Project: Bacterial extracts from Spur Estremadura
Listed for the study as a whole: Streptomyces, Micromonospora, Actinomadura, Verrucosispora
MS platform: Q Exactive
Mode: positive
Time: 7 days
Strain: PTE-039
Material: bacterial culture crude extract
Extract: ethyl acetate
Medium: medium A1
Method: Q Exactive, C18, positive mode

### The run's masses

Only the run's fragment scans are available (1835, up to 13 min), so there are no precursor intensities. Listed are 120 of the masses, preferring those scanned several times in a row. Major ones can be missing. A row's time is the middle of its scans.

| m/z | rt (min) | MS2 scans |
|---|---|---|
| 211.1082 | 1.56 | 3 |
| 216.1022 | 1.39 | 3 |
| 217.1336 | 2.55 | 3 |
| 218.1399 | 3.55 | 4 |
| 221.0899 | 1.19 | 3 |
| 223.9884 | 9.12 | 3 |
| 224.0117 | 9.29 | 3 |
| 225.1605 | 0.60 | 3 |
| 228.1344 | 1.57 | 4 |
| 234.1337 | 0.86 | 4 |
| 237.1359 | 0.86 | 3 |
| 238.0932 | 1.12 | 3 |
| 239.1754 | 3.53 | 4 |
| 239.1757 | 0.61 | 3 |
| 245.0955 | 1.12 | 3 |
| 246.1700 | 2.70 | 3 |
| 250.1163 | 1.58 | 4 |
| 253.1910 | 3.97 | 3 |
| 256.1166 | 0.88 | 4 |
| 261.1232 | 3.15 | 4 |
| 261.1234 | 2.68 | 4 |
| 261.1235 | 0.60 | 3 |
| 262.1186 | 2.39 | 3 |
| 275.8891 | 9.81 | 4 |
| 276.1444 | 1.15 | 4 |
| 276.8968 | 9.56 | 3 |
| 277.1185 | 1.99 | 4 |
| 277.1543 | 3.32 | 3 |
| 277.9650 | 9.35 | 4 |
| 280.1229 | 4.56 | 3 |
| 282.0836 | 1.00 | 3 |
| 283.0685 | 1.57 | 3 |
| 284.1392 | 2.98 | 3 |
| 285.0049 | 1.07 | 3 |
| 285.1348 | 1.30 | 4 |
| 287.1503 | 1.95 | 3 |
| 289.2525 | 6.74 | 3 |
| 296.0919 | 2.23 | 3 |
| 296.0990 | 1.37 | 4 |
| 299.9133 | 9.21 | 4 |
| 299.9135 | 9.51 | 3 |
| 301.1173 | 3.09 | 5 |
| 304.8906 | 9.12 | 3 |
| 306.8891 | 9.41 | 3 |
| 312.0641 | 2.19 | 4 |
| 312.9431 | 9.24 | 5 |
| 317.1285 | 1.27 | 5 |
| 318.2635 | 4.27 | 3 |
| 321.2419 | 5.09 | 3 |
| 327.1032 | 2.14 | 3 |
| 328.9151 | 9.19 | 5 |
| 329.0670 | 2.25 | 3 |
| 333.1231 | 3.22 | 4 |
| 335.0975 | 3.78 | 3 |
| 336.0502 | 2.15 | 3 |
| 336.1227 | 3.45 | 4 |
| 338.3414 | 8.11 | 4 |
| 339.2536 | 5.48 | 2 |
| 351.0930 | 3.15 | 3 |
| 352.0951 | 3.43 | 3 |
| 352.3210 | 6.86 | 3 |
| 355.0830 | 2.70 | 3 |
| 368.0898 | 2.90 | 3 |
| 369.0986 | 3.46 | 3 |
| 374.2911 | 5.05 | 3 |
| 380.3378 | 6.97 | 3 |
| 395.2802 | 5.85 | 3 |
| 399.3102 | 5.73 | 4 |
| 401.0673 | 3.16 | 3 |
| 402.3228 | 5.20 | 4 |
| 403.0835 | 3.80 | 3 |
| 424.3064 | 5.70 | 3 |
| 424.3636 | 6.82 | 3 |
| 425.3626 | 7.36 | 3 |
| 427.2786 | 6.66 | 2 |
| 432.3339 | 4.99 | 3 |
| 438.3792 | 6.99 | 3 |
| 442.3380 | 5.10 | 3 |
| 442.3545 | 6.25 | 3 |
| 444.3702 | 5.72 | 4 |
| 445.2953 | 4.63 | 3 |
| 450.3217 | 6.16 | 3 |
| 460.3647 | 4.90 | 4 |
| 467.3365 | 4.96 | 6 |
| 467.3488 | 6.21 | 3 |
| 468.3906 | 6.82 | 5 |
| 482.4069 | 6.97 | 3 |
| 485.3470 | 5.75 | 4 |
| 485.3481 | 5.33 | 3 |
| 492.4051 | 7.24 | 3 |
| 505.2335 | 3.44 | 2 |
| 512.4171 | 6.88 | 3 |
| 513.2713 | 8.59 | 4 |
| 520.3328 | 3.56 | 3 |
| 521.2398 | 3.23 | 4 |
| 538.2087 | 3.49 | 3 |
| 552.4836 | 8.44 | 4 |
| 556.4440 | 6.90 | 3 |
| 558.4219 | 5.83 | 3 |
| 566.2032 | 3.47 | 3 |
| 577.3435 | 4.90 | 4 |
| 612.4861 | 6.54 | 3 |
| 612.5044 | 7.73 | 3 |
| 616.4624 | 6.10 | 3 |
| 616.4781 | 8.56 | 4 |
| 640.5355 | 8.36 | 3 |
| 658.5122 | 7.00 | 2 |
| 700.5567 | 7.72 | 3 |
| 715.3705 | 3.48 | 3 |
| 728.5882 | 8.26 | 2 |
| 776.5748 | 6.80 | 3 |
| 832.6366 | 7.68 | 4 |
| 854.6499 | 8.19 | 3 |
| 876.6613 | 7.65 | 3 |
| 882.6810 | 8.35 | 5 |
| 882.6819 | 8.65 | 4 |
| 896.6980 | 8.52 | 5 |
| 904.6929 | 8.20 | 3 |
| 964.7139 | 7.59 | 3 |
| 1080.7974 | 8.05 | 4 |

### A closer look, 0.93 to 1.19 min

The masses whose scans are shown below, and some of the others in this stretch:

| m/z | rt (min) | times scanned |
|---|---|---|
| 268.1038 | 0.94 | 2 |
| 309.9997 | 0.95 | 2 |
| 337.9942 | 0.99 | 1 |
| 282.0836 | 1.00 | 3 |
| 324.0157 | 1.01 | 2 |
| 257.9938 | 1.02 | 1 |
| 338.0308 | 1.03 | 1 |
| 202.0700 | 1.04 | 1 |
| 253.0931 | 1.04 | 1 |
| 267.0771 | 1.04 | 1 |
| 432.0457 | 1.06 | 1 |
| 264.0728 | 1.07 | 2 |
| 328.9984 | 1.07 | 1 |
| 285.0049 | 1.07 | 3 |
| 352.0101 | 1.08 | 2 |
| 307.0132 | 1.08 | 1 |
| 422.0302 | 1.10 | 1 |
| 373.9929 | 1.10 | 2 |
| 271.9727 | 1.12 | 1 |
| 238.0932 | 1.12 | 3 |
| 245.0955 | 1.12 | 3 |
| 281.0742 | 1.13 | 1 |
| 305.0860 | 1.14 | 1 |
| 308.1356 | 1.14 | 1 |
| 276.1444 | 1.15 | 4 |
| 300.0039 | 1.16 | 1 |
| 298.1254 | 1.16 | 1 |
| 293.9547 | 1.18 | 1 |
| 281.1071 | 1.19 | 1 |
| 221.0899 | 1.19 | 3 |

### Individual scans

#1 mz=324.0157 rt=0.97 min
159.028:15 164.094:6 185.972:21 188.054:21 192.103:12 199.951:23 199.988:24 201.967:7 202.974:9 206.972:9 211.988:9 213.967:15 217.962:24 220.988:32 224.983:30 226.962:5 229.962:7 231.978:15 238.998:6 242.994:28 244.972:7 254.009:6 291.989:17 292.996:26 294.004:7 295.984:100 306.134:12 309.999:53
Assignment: Losses from the precursor: C2H4 to 295.984, CH4O to 291.989.

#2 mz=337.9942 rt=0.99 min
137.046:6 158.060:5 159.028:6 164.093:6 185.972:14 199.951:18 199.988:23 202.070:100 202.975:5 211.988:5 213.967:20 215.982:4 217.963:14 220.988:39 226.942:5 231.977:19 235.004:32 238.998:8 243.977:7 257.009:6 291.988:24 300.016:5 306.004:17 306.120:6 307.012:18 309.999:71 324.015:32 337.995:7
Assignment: Losses from the precursor: CO to 309.999, CH2O2 to 291.988. By mass alone: 137.046 C5H5N4O+.

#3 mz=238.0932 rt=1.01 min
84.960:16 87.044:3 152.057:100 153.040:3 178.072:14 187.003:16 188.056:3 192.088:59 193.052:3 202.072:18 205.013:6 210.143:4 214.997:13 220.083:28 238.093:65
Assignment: Likely formula C9H11N5O3 ([M+H]+, ion C9H12N5O3+). Estimated probability 0.92.
Assigned peaks:
  238.093: precursor
  220.083: C9H10N5O2+ (H2O lost)
  202.072: C9H8N5O+ (2 H2O lost)
  192.088: C8H10N5O+ (CH2O2 lost)
  178.072: C7H8N5O+ (C2H4O2 lost)
  152.057: C5H6N5O+ (C4H6O2 lost)

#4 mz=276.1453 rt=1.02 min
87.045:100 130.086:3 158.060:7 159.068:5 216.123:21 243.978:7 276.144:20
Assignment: [M+H]+ of C12H21NO6, probably 2-[bis(2-acetyloxyethyl)amino]ethyl acetate, CC(=O)OCCN(CCOC(C)=O)CCOC(C)=O. Estimated probability 0.75. Class: Carboxylic acids and derivatives.
Structure candidates for C12H21NO6 [M+H]+, most likely first:
  2-[bis(2-acetyloxyethyl)amino]ethyl acetate, CC(=O)OCCN(CCOC(C)=O)CCOC(C)=O (0.75)
  not listed (0.25)
Assigned peaks:
  276.144: precursor
  216.123: C10H18NO4+ (C2H4O2 lost)
  158.060: C10H8NO+
  87.045: C4H7O2+ (C8H15NO4 lost)

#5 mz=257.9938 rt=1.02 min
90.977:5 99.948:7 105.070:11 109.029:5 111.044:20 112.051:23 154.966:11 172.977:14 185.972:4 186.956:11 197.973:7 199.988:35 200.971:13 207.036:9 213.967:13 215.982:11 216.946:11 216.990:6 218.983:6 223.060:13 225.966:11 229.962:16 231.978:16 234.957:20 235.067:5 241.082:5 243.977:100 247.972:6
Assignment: Likely iron adduct ion: FeC8H9N3O2Na+. Estimated probability 0.89.

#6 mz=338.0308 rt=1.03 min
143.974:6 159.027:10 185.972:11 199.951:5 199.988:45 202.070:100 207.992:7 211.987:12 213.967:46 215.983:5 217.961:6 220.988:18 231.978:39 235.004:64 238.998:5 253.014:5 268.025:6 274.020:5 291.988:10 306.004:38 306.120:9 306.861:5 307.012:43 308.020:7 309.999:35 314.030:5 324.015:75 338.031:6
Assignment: Losses from the precursor: C2H4 to 309.999, CH4O to 306.004.

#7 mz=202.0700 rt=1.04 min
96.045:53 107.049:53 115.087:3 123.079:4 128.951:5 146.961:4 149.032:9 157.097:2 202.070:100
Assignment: By mass alone: 96.045 C5H6NO+.

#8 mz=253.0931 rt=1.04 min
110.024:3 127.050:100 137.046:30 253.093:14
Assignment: Ion formula C10H13N4O4+; adduct and structure open. Estimated probability 1.00.
Assigned peaks:
  253.093: precursor
  137.046: C5H5N4O+ (C5H8O3 lost)
  127.050: C5H7N2O2+ (C5H6N2O2 lost)

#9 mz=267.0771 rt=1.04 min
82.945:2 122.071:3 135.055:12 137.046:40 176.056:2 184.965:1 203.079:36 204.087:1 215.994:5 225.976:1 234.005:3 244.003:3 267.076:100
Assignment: Likely formula C10H16N2O3S ([M+Na]+, ion C10H16N2NaO3S+). Estimated probability 0.92. Class: Carboxylic acids and derivatives. Another ion of the same compound would help confirm this.
Assigned peaks:
  267.076: precursor
  203.079: C9H12N2NaO2+ (CH4OS lost)
  135.055: C7H7N2O+

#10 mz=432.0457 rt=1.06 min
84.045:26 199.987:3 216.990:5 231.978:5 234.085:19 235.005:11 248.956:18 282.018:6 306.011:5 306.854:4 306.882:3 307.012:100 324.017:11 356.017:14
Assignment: By mass alone: 84.045 C4H6NO+. Often a marker: 84.045 (glutamate or glutamine fragment); isomers are possible.

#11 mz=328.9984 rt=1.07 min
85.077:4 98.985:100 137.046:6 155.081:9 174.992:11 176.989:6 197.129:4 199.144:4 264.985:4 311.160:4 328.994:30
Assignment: No confident match or formula.

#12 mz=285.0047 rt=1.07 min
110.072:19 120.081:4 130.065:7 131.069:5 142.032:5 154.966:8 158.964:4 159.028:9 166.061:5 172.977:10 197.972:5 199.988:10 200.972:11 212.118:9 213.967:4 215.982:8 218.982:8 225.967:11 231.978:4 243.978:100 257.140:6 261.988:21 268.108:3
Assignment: Reads as inorganic or metal-containing ion. Estimated probability 0.80.

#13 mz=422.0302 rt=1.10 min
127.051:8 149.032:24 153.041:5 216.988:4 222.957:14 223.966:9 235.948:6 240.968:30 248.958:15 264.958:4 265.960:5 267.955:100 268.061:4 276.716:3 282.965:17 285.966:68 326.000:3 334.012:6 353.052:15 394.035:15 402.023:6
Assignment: Reads as inorganic or metal-containing ion. Estimated probability 0.80.

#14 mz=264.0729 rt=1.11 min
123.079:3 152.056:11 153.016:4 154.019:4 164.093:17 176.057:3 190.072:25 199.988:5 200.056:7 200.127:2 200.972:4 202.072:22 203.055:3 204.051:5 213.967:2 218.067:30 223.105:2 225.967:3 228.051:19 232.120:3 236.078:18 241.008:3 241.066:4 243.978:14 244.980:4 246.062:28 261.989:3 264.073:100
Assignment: Ion formula C10H10N5O4+; adduct and structure open. Estimated probability 0.98.
Assigned peaks:
  264.073: precursor
  246.062: C10H8N5O3+ (H2O lost)
  236.078: C9H10N5O3+ (CO lost)
  228.051: C10H6N5O2+ (2 H2O lost)
  218.067: C9H8N5O2+ (CH2O2 lost)
  204.051: C8H6N5O2+ (C2H4O2 lost)
  203.055: C9H7N4O2+ (CH3NO2 lost)
  202.072: C9H8N5O+ (CH2O3 lost)
  200.056: C9H6N5O+ (CH2O2 + H2O lost)
  190.072: C8H8N5O+ (C2H2O3 lost)
  176.057: C7H6N5O+ (C3H4O3 lost)
  164.093: C7H10N5+ (C3O4 lost)
  153.016: C5H3N3O3+•
  152.056: C5H6N5O+ (C5H4O3 lost)

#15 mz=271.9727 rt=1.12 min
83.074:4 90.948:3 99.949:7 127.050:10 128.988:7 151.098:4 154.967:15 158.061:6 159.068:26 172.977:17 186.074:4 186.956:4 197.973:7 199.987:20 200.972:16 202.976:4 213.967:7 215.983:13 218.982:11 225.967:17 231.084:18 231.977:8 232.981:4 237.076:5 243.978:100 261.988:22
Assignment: Reads as inorganic or metal-containing ion. Estimated probability 0.80.

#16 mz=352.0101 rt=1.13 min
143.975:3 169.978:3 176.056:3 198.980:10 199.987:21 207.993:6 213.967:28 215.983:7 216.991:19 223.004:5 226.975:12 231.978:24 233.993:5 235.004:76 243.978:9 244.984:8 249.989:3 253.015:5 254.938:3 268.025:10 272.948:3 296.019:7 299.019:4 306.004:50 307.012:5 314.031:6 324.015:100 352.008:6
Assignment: Losses from the precursor: CO to 324.015, CH2O2 to 306.004. Formula candidates: C11H12Cl2N3O6+, score 0.28; C9H12N3O8P2+, score 0.13.

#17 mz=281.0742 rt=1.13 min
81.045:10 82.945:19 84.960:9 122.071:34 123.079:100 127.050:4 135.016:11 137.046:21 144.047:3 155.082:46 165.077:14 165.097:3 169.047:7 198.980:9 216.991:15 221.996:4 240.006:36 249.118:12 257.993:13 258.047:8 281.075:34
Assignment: Losses from the precursor: C6H10O4 to 135.016. By mass alone: 155.082 C7H11N2O2+, 137.046 C5H5N4O+, 122.071 C6H8N3+, 81.045 C4H5N2+.

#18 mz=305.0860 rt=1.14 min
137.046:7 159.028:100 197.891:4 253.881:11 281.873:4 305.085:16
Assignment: Losses from the precursor: C6H10O4 to 159.028. By mass alone: 137.046 C5H5N4O+.

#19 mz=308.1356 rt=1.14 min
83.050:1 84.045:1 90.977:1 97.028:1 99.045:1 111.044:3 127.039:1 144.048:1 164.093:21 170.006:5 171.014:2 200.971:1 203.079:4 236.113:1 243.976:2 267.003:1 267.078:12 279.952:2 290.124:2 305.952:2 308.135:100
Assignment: Losses from the precursor: H2O to 290.124. By mass alone: 164.093 C7H10N5+, 111.044 C6H7O2+.

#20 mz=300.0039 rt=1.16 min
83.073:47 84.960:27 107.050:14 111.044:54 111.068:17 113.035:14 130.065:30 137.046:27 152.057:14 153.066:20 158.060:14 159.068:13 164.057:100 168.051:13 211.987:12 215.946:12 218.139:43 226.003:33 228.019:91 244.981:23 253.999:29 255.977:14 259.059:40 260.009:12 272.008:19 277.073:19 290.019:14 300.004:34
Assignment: Likely iron adduct ion: FeC9H12N2O6+. This scan alone may not settle the call. Estimated probability 0.78.

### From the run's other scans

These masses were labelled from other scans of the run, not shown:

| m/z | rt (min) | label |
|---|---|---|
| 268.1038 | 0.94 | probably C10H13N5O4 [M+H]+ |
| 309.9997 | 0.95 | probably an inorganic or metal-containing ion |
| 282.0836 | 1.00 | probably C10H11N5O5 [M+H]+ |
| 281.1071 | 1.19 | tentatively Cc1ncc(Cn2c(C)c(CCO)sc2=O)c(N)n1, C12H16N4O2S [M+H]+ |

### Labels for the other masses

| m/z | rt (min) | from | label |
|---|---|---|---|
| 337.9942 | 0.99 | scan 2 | unassigned |
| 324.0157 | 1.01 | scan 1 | unassigned |
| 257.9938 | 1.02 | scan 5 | probably an iron adduct ion |
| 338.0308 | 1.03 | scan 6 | unassigned |
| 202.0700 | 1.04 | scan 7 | unassigned |
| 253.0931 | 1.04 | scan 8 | C10H13N4O4+ |
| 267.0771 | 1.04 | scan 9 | probably C10H16N2O3S [M+Na]+ |
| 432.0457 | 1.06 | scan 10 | unassigned |
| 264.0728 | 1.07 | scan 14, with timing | probably [M+H-H2O]+ of the molecule that gives 282.0836 (C10H11N5O5) |
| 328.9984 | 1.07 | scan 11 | unassigned |
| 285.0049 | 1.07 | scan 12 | probably an inorganic or metal-containing ion |
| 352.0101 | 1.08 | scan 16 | unassigned |
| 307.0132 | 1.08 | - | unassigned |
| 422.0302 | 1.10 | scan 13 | probably an inorganic or metal-containing ion |
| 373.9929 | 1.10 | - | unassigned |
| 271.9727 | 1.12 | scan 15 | probably an inorganic or metal-containing ion |
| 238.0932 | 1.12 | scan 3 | probably C9H11N5O3 [M+H]+ |
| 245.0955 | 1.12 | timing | probably [M+H]+ of the molecule that gives 267.0771 (C10H16N2O3S) |
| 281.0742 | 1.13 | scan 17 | unassigned |
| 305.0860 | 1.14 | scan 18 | unassigned |
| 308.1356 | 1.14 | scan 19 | unassigned |
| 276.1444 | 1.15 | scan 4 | likely 2-[bis(2-acetyloxyethyl)amino]ethyl acetate, C12H21NO6 [M+H]+, usually a lab contaminant |
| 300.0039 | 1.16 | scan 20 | probably an iron adduct ion |
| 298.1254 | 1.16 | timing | probably [M+Na]+ of the molecule that gives 276.1444 (likely 2-[bis(2-acetyloxyethyl)amino]ethyl acetate), usually a lab contaminant |
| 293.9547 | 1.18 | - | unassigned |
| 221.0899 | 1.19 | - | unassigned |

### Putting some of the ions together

- At 1.00 min, 2 masses probably come from one molecule, C10H11N5O5: 282.0836 [M+H]+ and 264.0728 [M+H-H2O]+.
- At 1.04 min, 2 masses probably come from one molecule, C10H16N2O3S: 267.0771 [M+Na]+ and 245.0955 [M+H]+.
- At 1.15 min, 2 masses probably come from one molecule, likely 2-[bis(2-acetyloxyethyl)amino]ethyl acetate (C12H21NO6), usually a lab contaminant: 276.1444 [M+H]+ and 298.1254 [M+Na]+.